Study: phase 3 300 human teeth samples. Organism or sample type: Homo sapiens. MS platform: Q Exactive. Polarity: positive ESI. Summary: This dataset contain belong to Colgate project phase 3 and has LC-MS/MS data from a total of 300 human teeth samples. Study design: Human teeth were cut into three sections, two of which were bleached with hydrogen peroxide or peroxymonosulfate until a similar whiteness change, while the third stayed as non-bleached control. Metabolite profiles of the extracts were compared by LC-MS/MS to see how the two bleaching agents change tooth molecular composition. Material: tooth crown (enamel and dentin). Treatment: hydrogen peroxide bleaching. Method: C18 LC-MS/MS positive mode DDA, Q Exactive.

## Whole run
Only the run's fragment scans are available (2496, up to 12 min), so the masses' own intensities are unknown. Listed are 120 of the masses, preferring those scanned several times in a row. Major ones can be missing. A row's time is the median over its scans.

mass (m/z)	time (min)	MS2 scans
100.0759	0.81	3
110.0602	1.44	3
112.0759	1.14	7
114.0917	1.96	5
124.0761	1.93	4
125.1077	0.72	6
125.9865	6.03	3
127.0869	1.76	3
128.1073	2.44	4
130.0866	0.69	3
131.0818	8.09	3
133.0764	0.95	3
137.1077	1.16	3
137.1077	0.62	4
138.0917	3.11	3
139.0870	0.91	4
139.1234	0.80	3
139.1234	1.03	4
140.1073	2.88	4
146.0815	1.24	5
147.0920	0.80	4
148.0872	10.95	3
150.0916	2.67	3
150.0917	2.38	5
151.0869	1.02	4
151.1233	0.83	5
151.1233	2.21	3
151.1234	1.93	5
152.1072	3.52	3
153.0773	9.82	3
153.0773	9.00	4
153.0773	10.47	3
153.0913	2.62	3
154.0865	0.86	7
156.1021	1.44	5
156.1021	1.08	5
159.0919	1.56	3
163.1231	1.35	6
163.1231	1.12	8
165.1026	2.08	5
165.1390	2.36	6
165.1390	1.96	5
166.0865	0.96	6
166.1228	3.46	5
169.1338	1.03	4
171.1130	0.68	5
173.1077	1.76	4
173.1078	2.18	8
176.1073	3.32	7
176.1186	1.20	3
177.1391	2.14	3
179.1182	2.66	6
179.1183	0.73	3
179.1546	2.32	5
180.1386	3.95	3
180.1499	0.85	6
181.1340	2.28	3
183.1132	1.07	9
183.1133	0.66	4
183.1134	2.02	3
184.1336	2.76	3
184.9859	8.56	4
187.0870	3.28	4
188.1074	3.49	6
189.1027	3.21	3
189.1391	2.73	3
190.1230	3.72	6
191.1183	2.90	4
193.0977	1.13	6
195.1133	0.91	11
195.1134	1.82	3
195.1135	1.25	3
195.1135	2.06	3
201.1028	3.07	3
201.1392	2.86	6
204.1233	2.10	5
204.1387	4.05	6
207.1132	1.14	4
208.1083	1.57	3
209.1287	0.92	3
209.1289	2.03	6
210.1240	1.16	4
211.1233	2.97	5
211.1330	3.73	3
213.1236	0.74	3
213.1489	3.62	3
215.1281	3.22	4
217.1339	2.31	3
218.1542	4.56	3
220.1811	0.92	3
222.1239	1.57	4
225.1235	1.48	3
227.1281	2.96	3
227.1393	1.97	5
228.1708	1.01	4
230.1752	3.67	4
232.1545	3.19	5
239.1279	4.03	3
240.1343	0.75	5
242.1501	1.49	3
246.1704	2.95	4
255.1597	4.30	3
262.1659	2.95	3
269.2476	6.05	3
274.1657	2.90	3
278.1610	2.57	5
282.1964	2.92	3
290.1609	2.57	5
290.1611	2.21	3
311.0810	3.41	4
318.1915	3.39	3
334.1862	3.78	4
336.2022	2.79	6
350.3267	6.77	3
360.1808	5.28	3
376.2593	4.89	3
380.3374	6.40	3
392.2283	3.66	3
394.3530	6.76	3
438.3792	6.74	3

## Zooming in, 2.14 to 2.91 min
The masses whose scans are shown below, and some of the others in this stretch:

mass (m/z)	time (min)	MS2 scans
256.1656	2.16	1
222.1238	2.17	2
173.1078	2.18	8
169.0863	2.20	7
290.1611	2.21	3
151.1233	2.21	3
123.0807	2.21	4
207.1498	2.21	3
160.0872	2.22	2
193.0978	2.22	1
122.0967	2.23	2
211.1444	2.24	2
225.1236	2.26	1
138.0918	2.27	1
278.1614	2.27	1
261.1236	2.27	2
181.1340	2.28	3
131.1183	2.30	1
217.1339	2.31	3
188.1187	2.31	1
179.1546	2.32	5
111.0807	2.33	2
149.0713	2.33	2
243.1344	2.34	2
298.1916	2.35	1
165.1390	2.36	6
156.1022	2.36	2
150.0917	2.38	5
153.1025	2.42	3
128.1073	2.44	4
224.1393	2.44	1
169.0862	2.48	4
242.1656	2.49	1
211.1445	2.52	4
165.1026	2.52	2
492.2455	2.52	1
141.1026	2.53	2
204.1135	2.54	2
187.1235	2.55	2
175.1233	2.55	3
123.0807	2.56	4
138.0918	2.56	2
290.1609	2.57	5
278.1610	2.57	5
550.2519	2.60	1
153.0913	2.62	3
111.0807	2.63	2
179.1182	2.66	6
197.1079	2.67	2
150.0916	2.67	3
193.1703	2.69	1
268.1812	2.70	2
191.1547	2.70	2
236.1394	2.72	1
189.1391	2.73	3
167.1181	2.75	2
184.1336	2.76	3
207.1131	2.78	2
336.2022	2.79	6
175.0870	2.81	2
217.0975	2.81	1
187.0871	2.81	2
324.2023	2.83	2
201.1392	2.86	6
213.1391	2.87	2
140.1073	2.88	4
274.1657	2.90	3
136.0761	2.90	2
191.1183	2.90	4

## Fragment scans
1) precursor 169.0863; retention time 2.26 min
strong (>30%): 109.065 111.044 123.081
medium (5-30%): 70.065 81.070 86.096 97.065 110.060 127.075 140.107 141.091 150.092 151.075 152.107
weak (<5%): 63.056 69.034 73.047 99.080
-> Formula only (level 4): ion C9H13O3+; adduct uncertain.
Peaks: 81.070: C6H9+ (loss of C3H4O3); 97.065: C6H9O+ (loss of C3H4O2); 99.080: C6H11O+ (loss of C3H2O2); 109.065: C7H9O+ (loss of C2H4O2); 111.044: C6H7O2+ (loss of C3H6O); 123.081: C8H11O+ (loss of CH2O2); 127.075: C7H11O2+ (loss of C2H2O); 141.091: C8H13O2+ (loss of CO); 151.075: C9H11O2+ (loss of H2O)

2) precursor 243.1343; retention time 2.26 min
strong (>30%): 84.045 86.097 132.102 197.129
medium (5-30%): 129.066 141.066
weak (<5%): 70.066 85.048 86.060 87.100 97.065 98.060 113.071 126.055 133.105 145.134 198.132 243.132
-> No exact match. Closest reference: Pyroglutamylvaline, CC(C)C(NC(=O)C1CCC(=O)N1)C(=O)O ([M+H]+ 229.1183), shifted by +14.0157 (+CH2). Ion C11H19N2O4+, neutral C11H18N2O4. Likely change: one more CH2 (methylated form or homolog). Treat the relationship as a lead only.
Peaks: 70.066: C4H8N+; 84.045: C4H6NO+; 86.097: C5H12N+; 98.060: C5H8NO+; 129.066: C5H9N2O2+; 132.102: C6H14NO2+; 197.129: C10H17N2O2+ (loss of CH2O2); 243.132: C11H19N2O4+ precursor

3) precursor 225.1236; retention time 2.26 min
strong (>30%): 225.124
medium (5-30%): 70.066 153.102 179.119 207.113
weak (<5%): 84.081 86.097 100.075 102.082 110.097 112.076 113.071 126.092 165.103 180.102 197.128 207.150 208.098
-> Composition C11H17N2O3+; not identified further. Confidence 0.99.
Peaks: 70.066: C4H8N+; 84.081: C5H10N+; 86.097: C5H12N+; 100.075: C5H10NO+; 110.097: C7H12N+; 112.076: C6H10NO+; 113.071: C5H9N2O+; 126.092: C7H12NO+ (loss of C4H5NO2); 153.102: C8H13N2O+ (loss of C3H4O2); 165.103: C9H13N2O+ (loss of C2H4O2); 179.119: C10H15N2O+ (loss of CH2O2); 180.102: C10H14NO2+ (loss of CH3NO); 197.128: C10H17N2O2+ (loss of CO); 207.113: C11H15N2O2+ (loss of H2O); 208.098: C11H14NO3+ (loss of NH3); 225.124: C11H17N2O3+ precursor

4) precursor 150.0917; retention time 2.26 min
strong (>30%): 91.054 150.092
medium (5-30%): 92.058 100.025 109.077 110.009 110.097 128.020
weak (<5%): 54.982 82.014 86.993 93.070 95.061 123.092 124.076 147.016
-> Composition C9H12NO+; not identified further. Confidence 0.97. Likely class: Benzene and substituted derivatives.
Peaks: 91.054: C7H7+ (loss of C2H5NO); 93.070: C7H9+ (loss of C2H3NO); 124.076: C7H10NO+ (loss of C2H2); 150.092: C9H12NO+ precursor

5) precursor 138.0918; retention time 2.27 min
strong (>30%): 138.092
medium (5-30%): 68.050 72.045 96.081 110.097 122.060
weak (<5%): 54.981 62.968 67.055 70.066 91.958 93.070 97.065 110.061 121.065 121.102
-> Composition C8H12NO+; not identified further. Confidence 0.99.
Chance of each structure for C8H11NO [M+H]+: 2-Acetyl-1-ethylpyrrole, CCn1cccc1C(C)=O: 0.15; not listed: 0.85
Peaks: 67.055: C5H7+ (loss of C3H5NO); 68.050: C4H6N+ (loss of C4H6O); 70.066: C4H8N+ (loss of C4H4O); 72.045: C3H6NO+ (loss of C5H6); 93.070: C7H9+ (loss of CH3NO); 96.081: C6H10N+ (loss of C2H2O); 97.065: C6H9O+ (loss of C2H3N); 110.061: C6H8NO+ (loss of C2H4); 110.097: C7H12N+ (loss of CO); 121.065: C8H9O+ (loss of NH3); 122.060: C7H8NO+ (loss of CH4); 138.092: C8H12NO+ precursor

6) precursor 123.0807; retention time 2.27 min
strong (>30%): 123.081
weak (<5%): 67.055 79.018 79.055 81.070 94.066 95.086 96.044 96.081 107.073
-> Ion C8H11O+, likely [M+H]+ of C8H10O; structure open. Confidence 0.95.
Peaks: 67.055: C5H7+ (loss of C3H4O); 79.018: C5H3O+ (loss of C3H8); 79.055: C6H7+ (loss of C2H4O); 81.070: C6H9+ (loss of C2H2O); 95.086: C7H11+ (loss of CO); 123.081: C8H11O+ precursor

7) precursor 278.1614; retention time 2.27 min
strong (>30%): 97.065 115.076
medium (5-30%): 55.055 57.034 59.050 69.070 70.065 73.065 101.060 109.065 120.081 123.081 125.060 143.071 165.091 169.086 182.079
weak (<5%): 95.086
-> Ion C12H24NO6+, likely [M+NH4]+ of C12H20O6; structure open. Confidence 0.91.
Peaks: 55.055: C4H7+; 57.034: C3H5O+; 59.050: C3H7O+; 69.070: C5H9+; 73.065: C4H9O+; 95.086: C7H11+; 97.065: C6H9O+; 101.060: C5H9O2+; 109.065: C7H9O+; 115.076: C6H11O2+; 123.081: C8H11O+; 125.060: C7H9O2+; 143.071: C7H11O3+; 165.091: C10H13O2+; 169.086: C9H13O3+

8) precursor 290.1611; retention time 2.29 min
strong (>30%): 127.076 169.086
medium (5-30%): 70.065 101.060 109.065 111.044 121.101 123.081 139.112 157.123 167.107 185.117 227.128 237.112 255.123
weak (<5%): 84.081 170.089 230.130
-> Ion C13H24NO6+, likely [M+NH4]+ of C13H20O6; structure open. Confidence 0.91.
Chance of each structure for C13H20O6 [M+NH4]+: 6,8-dioxotridecanedioic acid, O=C(O)CCCCC(=O)CC(=O)CCCCC(=O)O: 0.05; CCC1CC(=O)OC(C)CC(=O)OC(C)CC(=O)O1: 0.03; CC(C)(CC(=O)CC(=O)CC(C)(C)C(=O)O)C(=O)O (in silico): 0.03; not listed: 0.89
Peaks: 101.060: C5H9O2+; 109.065: C7H9O+; 111.044: C6H7O2+; 121.101: C9H13+; 123.081: C8H11O+; 127.076: C7H11O2+; 139.112: C9H15O+; 157.123: C9H17O2+; 167.107: C10H15O2+; 169.086: C9H13O3+; 185.117: C10H17O3+; 227.128: C12H19O4+ (loss of CH5NO2); 237.112: C13H17O4+ (loss of 2 H2O + NH3); 255.123: C13H19O5+ (loss of H2O + NH3)

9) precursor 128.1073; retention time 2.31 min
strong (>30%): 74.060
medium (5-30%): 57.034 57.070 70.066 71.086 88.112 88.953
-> Composition C7H14NO+; not identified further. Confidence 0.99.
Peaks: 57.034: C3H5O+ (loss of C4H9N); 57.070: C4H9+ (loss of C3H5NO); 70.066: C4H8N+ (loss of C3H6O); 71.086: C5H11+ (loss of C2H3NO); 74.060: C3H8NO+ (loss of C4H6)

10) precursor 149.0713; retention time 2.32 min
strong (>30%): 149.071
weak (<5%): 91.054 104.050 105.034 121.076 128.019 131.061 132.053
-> Ion C8H9N2O+, likely [M+H]+ of C8H8N2O; structure open. Confidence 0.89.
Peaks: 91.054: C7H7+ (loss of CH2N2O); 104.050: C7H6N+ (loss of CH3NO); 105.034: C7H5O+ (loss of CH4N2); 121.076: C7H9N2+ (loss of CO); 131.061: C8H7N2+ (loss of H2O); 149.071: C8H9N2O+ precursor

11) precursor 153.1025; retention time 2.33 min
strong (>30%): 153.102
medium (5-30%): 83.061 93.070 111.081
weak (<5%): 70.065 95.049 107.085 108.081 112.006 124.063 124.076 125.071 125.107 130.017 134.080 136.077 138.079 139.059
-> Composition C8H13N2O+; not identified further. Confidence 0.99.
Peaks: 70.065: C4H8N+ (loss of C4H5NO); 83.061: C4H7N2+ (loss of C4H6O); 93.070: C7H9+ (loss of CH4N2O); 95.049: C6H7O+ (loss of C2H6N2); 108.081: C7H10N+ (loss of CH3NO); 111.081: C7H11O+ (loss of CH2N2); 124.063: C6H8N2O+•; 124.076: C7H10NO+ (loss of CH3N); 125.071: C6H9N2O+ (loss of C2H4); 125.107: C7H13N2+ (loss of CO); 136.077: C8H10NO+ (loss of NH3); 138.079: C7H10N2O+•; 153.102: C8H13N2O+ precursor

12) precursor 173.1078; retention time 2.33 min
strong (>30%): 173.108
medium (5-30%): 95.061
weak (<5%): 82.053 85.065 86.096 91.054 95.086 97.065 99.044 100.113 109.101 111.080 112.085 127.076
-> Composition C11H13N2+; not identified further. Confidence 0.96.
Peaks: 91.054: C7H7+ (loss of C4H6N2); 95.061: C5H7N2+ (loss of C6H6); 95.086: C7H11+ (loss of C4H2N2); 173.108: C11H13N2+ precursor

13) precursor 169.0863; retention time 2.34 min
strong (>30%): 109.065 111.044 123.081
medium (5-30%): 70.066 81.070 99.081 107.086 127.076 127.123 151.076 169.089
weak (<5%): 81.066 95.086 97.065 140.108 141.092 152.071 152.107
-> Composition C9H13O3+; not identified further. Confidence 1.00.
Peaks: 81.070: C6H9+ (loss of C3H4O3); 95.086: C7H11+ (loss of C2H2O3); 99.081: C6H11O+ (loss of C3H2O2); 107.086: C8H11+ (loss of CH2O3); 109.065: C7H9O+ (loss of C2H4O2); 111.044: C6H7O2+ (loss of C3H6O); 123.081: C8H11O+ (loss of CH2O2); 127.076: C7H11O2+ (loss of C2H2O); 141.092: C8H13O2+ (loss of CO); 151.076: C9H11O2+ (loss of H2O)

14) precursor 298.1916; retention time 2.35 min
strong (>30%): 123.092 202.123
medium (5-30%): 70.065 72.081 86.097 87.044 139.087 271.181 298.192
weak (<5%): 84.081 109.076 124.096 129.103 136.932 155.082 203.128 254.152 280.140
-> Ion formula probably C18H24N3O+. Confidence 0.85.
Peaks: 70.065: C4H8N+; 72.081: C4H10N+; 86.097: C5H12N+; 123.092: C7H11N2+; 139.087: C7H11N2O+; 202.123: C13H16NO+ (loss of C5H8N2); 271.181: C17H23N2O+ (loss of HCN); 298.192: C18H24N3O+ precursor

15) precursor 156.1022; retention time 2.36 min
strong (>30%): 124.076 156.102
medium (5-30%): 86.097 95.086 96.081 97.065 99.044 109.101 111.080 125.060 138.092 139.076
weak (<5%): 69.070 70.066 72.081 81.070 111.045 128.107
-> Ion C8H14NO2+, likely [M+H]+ of C8H13NO2; structure open. Confidence 0.88.
Peaks: 86.097: C5H12N+ (loss of C3H2O2); 95.086: C7H11+ (loss of CH3NO2); 96.081: C6H10N+ (loss of C2H4O2); 97.065: C6H9O+ (loss of C2H5NO); 99.044: C5H7O2+ (loss of C3H7N); 111.080: C7H11O+ (loss of CH3NO); 124.076: C7H10NO+ (loss of CH4O); 125.060: C7H9O2+ (loss of CH5N); 128.107: C7H14NO+ (loss of CO); 138.092: C8H12NO+ (loss of H2O); 139.076: C8H11O2+ (loss of NH3); 156.102: C8H14NO2+ precursor

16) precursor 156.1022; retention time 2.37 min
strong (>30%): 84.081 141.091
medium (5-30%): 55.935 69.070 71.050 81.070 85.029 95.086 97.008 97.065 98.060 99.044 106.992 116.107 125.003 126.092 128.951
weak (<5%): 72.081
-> Composition C8H14NO2+; not identified further. Confidence 0.99.
Peaks: 69.070: C5H9+ (loss of C3H5NO2); 71.050: C4H7O+ (loss of C4H7NO); 72.081: C4H10N+ (loss of C4H4O2); 81.070: C6H9+ (loss of C2H5NO2); 84.081: C5H10N+ (loss of C3H4O2); 85.029: C4H5O2+ (loss of C4H9N); 95.086: C7H11+ (loss of CH3NO2); 97.065: C6H9O+ (loss of C2H5NO); 98.060: C5H8NO+ (loss of C3H6O); 99.044: C5H7O2+ (loss of C3H7N); 126.092: C7H12NO+ (loss of CH2O)

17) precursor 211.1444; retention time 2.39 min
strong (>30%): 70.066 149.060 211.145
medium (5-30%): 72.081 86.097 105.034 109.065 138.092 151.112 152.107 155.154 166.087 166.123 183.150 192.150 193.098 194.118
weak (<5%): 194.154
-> Ion C11H19N2O2+, likely [M+H]+ of C11H18N2O2; structure open. Confidence 0.92.
Peaks: 70.066: C4H8N+; 72.081: C4H10N+; 86.097: C5H12N+; 105.034: C7H5O+; 109.065: C7H9O+; 138.092: C8H12NO+ (loss of C3H7NO); 151.112: C10H15O+ (loss of CH4N2O); 152.107: C9H14NO+ (loss of C2H5NO); 155.154: C9H19N2+ (loss of C2O2); 166.087: C9H12NO2+ (loss of C2H7N); 166.123: C10H16NO+ (loss of CH3NO); 183.150: C10H19N2O+ (loss of CO); 194.118: C11H16NO2+ (loss of NH3); 211.145: C11H19N2O2+ precursor

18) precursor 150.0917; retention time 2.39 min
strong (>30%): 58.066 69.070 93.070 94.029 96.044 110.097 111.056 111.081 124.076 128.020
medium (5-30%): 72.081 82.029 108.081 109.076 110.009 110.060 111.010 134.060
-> Composition C9H12NO+; not identified further. Confidence 0.92.
Peaks: 58.066: C3H8N+ (loss of C6H4O); 69.070: C5H9+ (loss of C4H3NO); 82.029: C4H4NO+ (loss of C5H8); 93.070: C7H9+ (loss of C2H3NO); 94.029: C5H4NO+ (loss of C4H8); 96.044: C5H6NO+ (loss of C4H6); 108.081: C7H10N+ (loss of C2H2O); 110.060: C6H8NO+ (loss of C3H4); 111.081: C7H11O+ (loss of C2HN); 124.076: C7H10NO+ (loss of C2H2); 134.060: C8H8NO+ (loss of CH4)

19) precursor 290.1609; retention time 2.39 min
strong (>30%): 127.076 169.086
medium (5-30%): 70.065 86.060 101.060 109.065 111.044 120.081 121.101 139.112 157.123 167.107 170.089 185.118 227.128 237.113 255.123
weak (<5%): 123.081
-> Ion C13H24NO6+, likely [M+NH4]+ of C13H20O6; structure open. Confidence 0.91.
Chance of each structure for C13H20O6 [M+NH4]+: 6,8-dioxotridecanedioic acid, O=C(O)CCCCC(=O)CC(=O)CCCCC(=O)O: 0.05; CCC1CC(=O)OC(C)CC(=O)OC(C)CC(=O)O1: 0.03; CC(C)(CC(=O)CC(=O)CC(C)(C)C(=O)O)C(=O)O (in silico): 0.03; not listed: 0.89
Peaks: 101.060: C5H9O2+; 109.065: C7H9O+; 111.044: C6H7O2+; 121.101: C9H13+; 123.081: C8H11O+; 127.076: C7H11O2+; 139.112: C9H15O+; 157.123: C9H17O2+; 167.107: C10H15O2+; 169.086: C9H13O3+; 185.118: C10H17O3+; 227.128: C12H19O4+ (loss of CH5NO2); 237.113: C13H17O4+ (loss of 2 H2O + NH3); 255.123: C13H19O5+ (loss of H2O + NH3)

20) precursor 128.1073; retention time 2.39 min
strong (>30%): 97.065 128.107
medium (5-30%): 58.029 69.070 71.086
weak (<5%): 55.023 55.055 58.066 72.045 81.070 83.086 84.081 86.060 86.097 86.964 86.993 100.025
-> Composition C7H14NO+; not identified further. Confidence 1.00.
Peaks: 55.055: C4H7+ (loss of C3H7NO); 58.029: C2H4NO+ (loss of C5H10); 69.070: C5H9+ (loss of C2H5NO); 71.086: C5H11+ (loss of C2H3NO); 72.045: C3H6NO+ (loss of C4H8); 81.070: C6H9+ (loss of CH5NO); 83.086: C6H11+ (loss of CH3NO); 84.081: C5H10N+ (loss of C2H4O); 86.060: C4H8NO+ (loss of C3H6); 86.097: C5H12N+ (loss of C2H2O); 97.065: C6H9O+ (loss of CH5N); 128.107: C7H14NO+ precursor

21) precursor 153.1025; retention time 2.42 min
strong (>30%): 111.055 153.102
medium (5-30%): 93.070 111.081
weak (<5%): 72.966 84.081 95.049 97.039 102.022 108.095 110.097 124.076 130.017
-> Composition C8H13N2O+; not identified further. Confidence 0.99.
Peaks: 93.070: C7H9+ (loss of CH4N2O); 95.049: C6H7O+ (loss of C2H6N2); 97.039: C4H5N2O+ (loss of C4H8); 110.097: C7H12N+ (loss of HNCO); 111.055: C5H7N2O+ (loss of C3H6); 111.081: C7H11O+ (loss of CH2N2); 124.076: C7H10NO+ (loss of CH3N); 153.102: C8H13N2O+ precursor

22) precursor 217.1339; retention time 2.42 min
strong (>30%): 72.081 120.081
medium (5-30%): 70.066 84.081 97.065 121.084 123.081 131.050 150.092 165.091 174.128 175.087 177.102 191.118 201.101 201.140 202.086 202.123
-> Ion formula probably C13H17N2O+. Confidence 0.75.
Peaks: 70.066: C4H8N+; 72.081: C4H10N+; 84.081: C5H10N+; 97.065: C6H9O+; 120.081: C8H10N+ (loss of C5H7NO); 123.081: C8H11O+ (loss of C5H6N2); 131.050: C9H7O+ (loss of C4H10N2); 150.092: C9H12NO+ (loss of C4H5N); 174.128: C12H16N+ (loss of HNCO); 175.087: C10H11N2O+ (loss of C3H6); 177.102: C10H13N2O+ (loss of C3H4); 191.118: C11H15N2O+ (loss of C2H2)

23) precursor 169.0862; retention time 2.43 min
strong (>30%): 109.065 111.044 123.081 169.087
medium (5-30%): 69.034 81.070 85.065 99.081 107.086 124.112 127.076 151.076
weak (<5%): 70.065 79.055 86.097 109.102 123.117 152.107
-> Composition C9H13O3+; not identified further. Confidence 1.00.
Peaks: 69.034: C4H5O+; 81.070: C6H9+ (loss of C3H4O3); 85.065: C5H9O+ (loss of C4H4O2); 99.081: C6H11O+ (loss of C3H2O2); 107.086: C8H11+ (loss of CH2O3); 109.065: C7H9O+ (loss of C2H4O2); 111.044: C6H7O2+ (loss of C3H6O); 123.081: C8H11O+ (loss of CH2O2); 127.076: C7H11O2+ (loss of C2H2O); 151.076: C9H11O2+ (loss of H2O); 169.087: C9H13O3+ precursor

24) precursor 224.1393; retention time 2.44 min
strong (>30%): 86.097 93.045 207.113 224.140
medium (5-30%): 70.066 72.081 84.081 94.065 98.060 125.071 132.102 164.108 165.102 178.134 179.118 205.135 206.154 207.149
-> Ion C11H18N3O2+, likely [M+H]+ of C11H17N3O2; structure open. Confidence 0.80.
Peaks: 70.066: C4H8N+; 72.081: C4H10N+; 84.081: C5H10N+; 86.097: C5H12N+; 93.045: C5H5N2+; 94.065: C6H8N+; 98.060: C5H8NO+; 125.071: C6H9N2O+ (loss of C5H9NO); 132.102: C6H14NO2+ (loss of C5H4N2); 164.108: C10H14NO+ (loss of CH4N2O); 165.102: C9H13N2O+ (loss of C2H5NO); 178.134: C10H16N3+ (loss of CH2O2); 179.118: C10H15N2O+ (loss of CH3NO); 207.113: C11H15N2O2+ (loss of NH3); 224.140: C11H18N3O2+ precursor

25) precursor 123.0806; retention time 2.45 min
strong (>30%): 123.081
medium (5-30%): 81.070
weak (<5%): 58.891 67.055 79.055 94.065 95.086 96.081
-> Ion C8H11O+, likely [M+H]+ of C8H10O; structure open. Confidence 0.97.
Peaks: 67.055: C5H7+ (loss of C3H4O); 79.055: C6H7+ (loss of C2H4O); 81.070: C6H9+ (loss of C2H2O); 95.086: C7H11+ (loss of CO); 123.081: C8H11O+ precursor

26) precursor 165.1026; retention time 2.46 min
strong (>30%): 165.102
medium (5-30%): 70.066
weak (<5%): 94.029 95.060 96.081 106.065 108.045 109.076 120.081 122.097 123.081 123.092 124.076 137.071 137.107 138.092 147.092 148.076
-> Composition C9H13N2O+; not identified further. Confidence 1.00.
Peaks: 70.066: C4H8N+ (loss of C5H5NO); 94.029: C5H4NO+ (loss of C4H9N); 95.060: C5H7N2+ (loss of C4H6O); 96.081: C6H10N+ (loss of C3H3NO); 106.065: C7H8N+ (loss of C2H5NO); 108.045: C6H6NO+ (loss of C3H7N); 109.076: C6H9N2+ (loss of C3H4O); 120.081: C8H10N+ (loss of CH3NO); 122.097: C8H12N+ (loss of HNCO); 123.081: C8H11O+ (loss of CH2N2); 123.092: C7H11N2+ (loss of C2H2O); 124.076: C7H10NO+ (loss of C2H3N); 137.071: C7H9N2O+ (loss of C2H4); 137.107: C8H13N2+ (loss of CO); 138.092: C8H12NO+ (loss of HCN); 147.092: C9H11N2+ (loss of H2O); 148.076: C9H10NO+ (loss of NH3); 165.102: C9H13N2O+ precursor

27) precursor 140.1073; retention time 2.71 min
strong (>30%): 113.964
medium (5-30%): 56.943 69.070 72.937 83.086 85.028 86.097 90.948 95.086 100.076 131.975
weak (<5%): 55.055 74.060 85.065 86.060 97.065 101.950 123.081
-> Ion formula probably C8H14NO+. Much of the strong signal is not assigned to this ion.

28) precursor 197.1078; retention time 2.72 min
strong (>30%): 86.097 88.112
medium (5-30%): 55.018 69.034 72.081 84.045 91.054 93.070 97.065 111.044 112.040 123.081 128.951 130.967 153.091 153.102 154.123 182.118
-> Ion formula probably C13H13N2+. This ion alone may not settle the call. Much of the strong signal is not assigned to this ion.

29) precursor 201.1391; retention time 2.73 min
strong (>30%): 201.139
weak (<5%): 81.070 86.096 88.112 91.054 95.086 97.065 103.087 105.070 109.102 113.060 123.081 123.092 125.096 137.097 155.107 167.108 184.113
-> Ion formula probably C13H17N2+.

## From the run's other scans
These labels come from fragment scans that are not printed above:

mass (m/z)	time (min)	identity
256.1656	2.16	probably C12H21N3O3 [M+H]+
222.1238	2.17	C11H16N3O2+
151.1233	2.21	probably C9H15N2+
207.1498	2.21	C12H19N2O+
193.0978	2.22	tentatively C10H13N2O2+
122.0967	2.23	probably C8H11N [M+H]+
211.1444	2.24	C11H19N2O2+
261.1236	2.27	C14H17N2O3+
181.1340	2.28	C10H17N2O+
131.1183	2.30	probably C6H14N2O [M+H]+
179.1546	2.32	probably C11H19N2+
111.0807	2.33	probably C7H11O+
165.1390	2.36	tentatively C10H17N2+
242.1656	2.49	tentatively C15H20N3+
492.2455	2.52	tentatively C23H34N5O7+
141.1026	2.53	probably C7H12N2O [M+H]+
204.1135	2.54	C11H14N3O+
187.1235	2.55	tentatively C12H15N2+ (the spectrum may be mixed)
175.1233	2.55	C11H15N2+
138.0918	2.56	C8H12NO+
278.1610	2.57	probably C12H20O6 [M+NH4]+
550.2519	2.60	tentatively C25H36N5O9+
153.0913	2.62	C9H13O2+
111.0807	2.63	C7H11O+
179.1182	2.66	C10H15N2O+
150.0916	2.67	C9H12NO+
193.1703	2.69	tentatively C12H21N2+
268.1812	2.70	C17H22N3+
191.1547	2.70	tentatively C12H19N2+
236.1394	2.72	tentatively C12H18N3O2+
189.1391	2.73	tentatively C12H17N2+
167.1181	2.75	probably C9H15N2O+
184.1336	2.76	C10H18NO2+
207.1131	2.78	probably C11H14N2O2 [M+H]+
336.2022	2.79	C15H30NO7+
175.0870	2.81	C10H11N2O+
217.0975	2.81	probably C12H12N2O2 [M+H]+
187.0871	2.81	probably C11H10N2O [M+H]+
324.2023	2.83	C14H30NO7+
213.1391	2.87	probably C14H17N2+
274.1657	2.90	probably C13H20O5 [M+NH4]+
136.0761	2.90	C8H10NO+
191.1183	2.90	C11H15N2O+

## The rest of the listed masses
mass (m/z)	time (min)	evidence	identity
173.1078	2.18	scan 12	C11H13N2+
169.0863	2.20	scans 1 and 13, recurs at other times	C9H13O3+ (perhaps background, or a peak's tail)
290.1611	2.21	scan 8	probably C13H20O6 [M+NH4]+
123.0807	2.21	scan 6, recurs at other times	probably C8H10O [M+H]+ (perhaps background, or a peak's tail)
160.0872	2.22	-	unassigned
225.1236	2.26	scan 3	C11H17N2O3+
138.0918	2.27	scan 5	C8H12NO+
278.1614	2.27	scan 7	probably C12H20O6 [M+NH4]+
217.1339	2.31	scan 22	tentatively C13H17N2O+
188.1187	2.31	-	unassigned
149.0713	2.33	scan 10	probably C8H8N2O [M+H]+
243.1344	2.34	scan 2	probably C11H18N2O4 [M+H]+
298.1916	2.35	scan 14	tentatively C18H24N3O+
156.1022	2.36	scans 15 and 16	probably C8H13NO2 [M+H]+
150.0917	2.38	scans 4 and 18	C9H12NO+
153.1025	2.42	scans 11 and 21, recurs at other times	C8H13N2O+ (perhaps background, or a peak's tail)
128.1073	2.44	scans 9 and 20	C7H14NO+
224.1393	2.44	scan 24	probably C11H17N3O2 [M+H]+
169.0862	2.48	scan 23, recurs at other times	C9H13O3+ (perhaps background, or a peak's tail)
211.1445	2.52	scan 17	probably C11H18N2O2 [M+H]+
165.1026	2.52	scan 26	C9H13N2O+
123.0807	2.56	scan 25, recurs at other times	probably C8H10O [M+H]+ (perhaps background, or a peak's tail)
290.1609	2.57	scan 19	probably C13H20O6 [M+NH4]+
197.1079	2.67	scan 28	tentatively C13H13N2+ (the spectrum may be mixed)
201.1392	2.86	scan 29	tentatively C13H17N2+
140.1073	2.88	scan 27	tentatively C8H14NO+ (the spectrum may be mixed)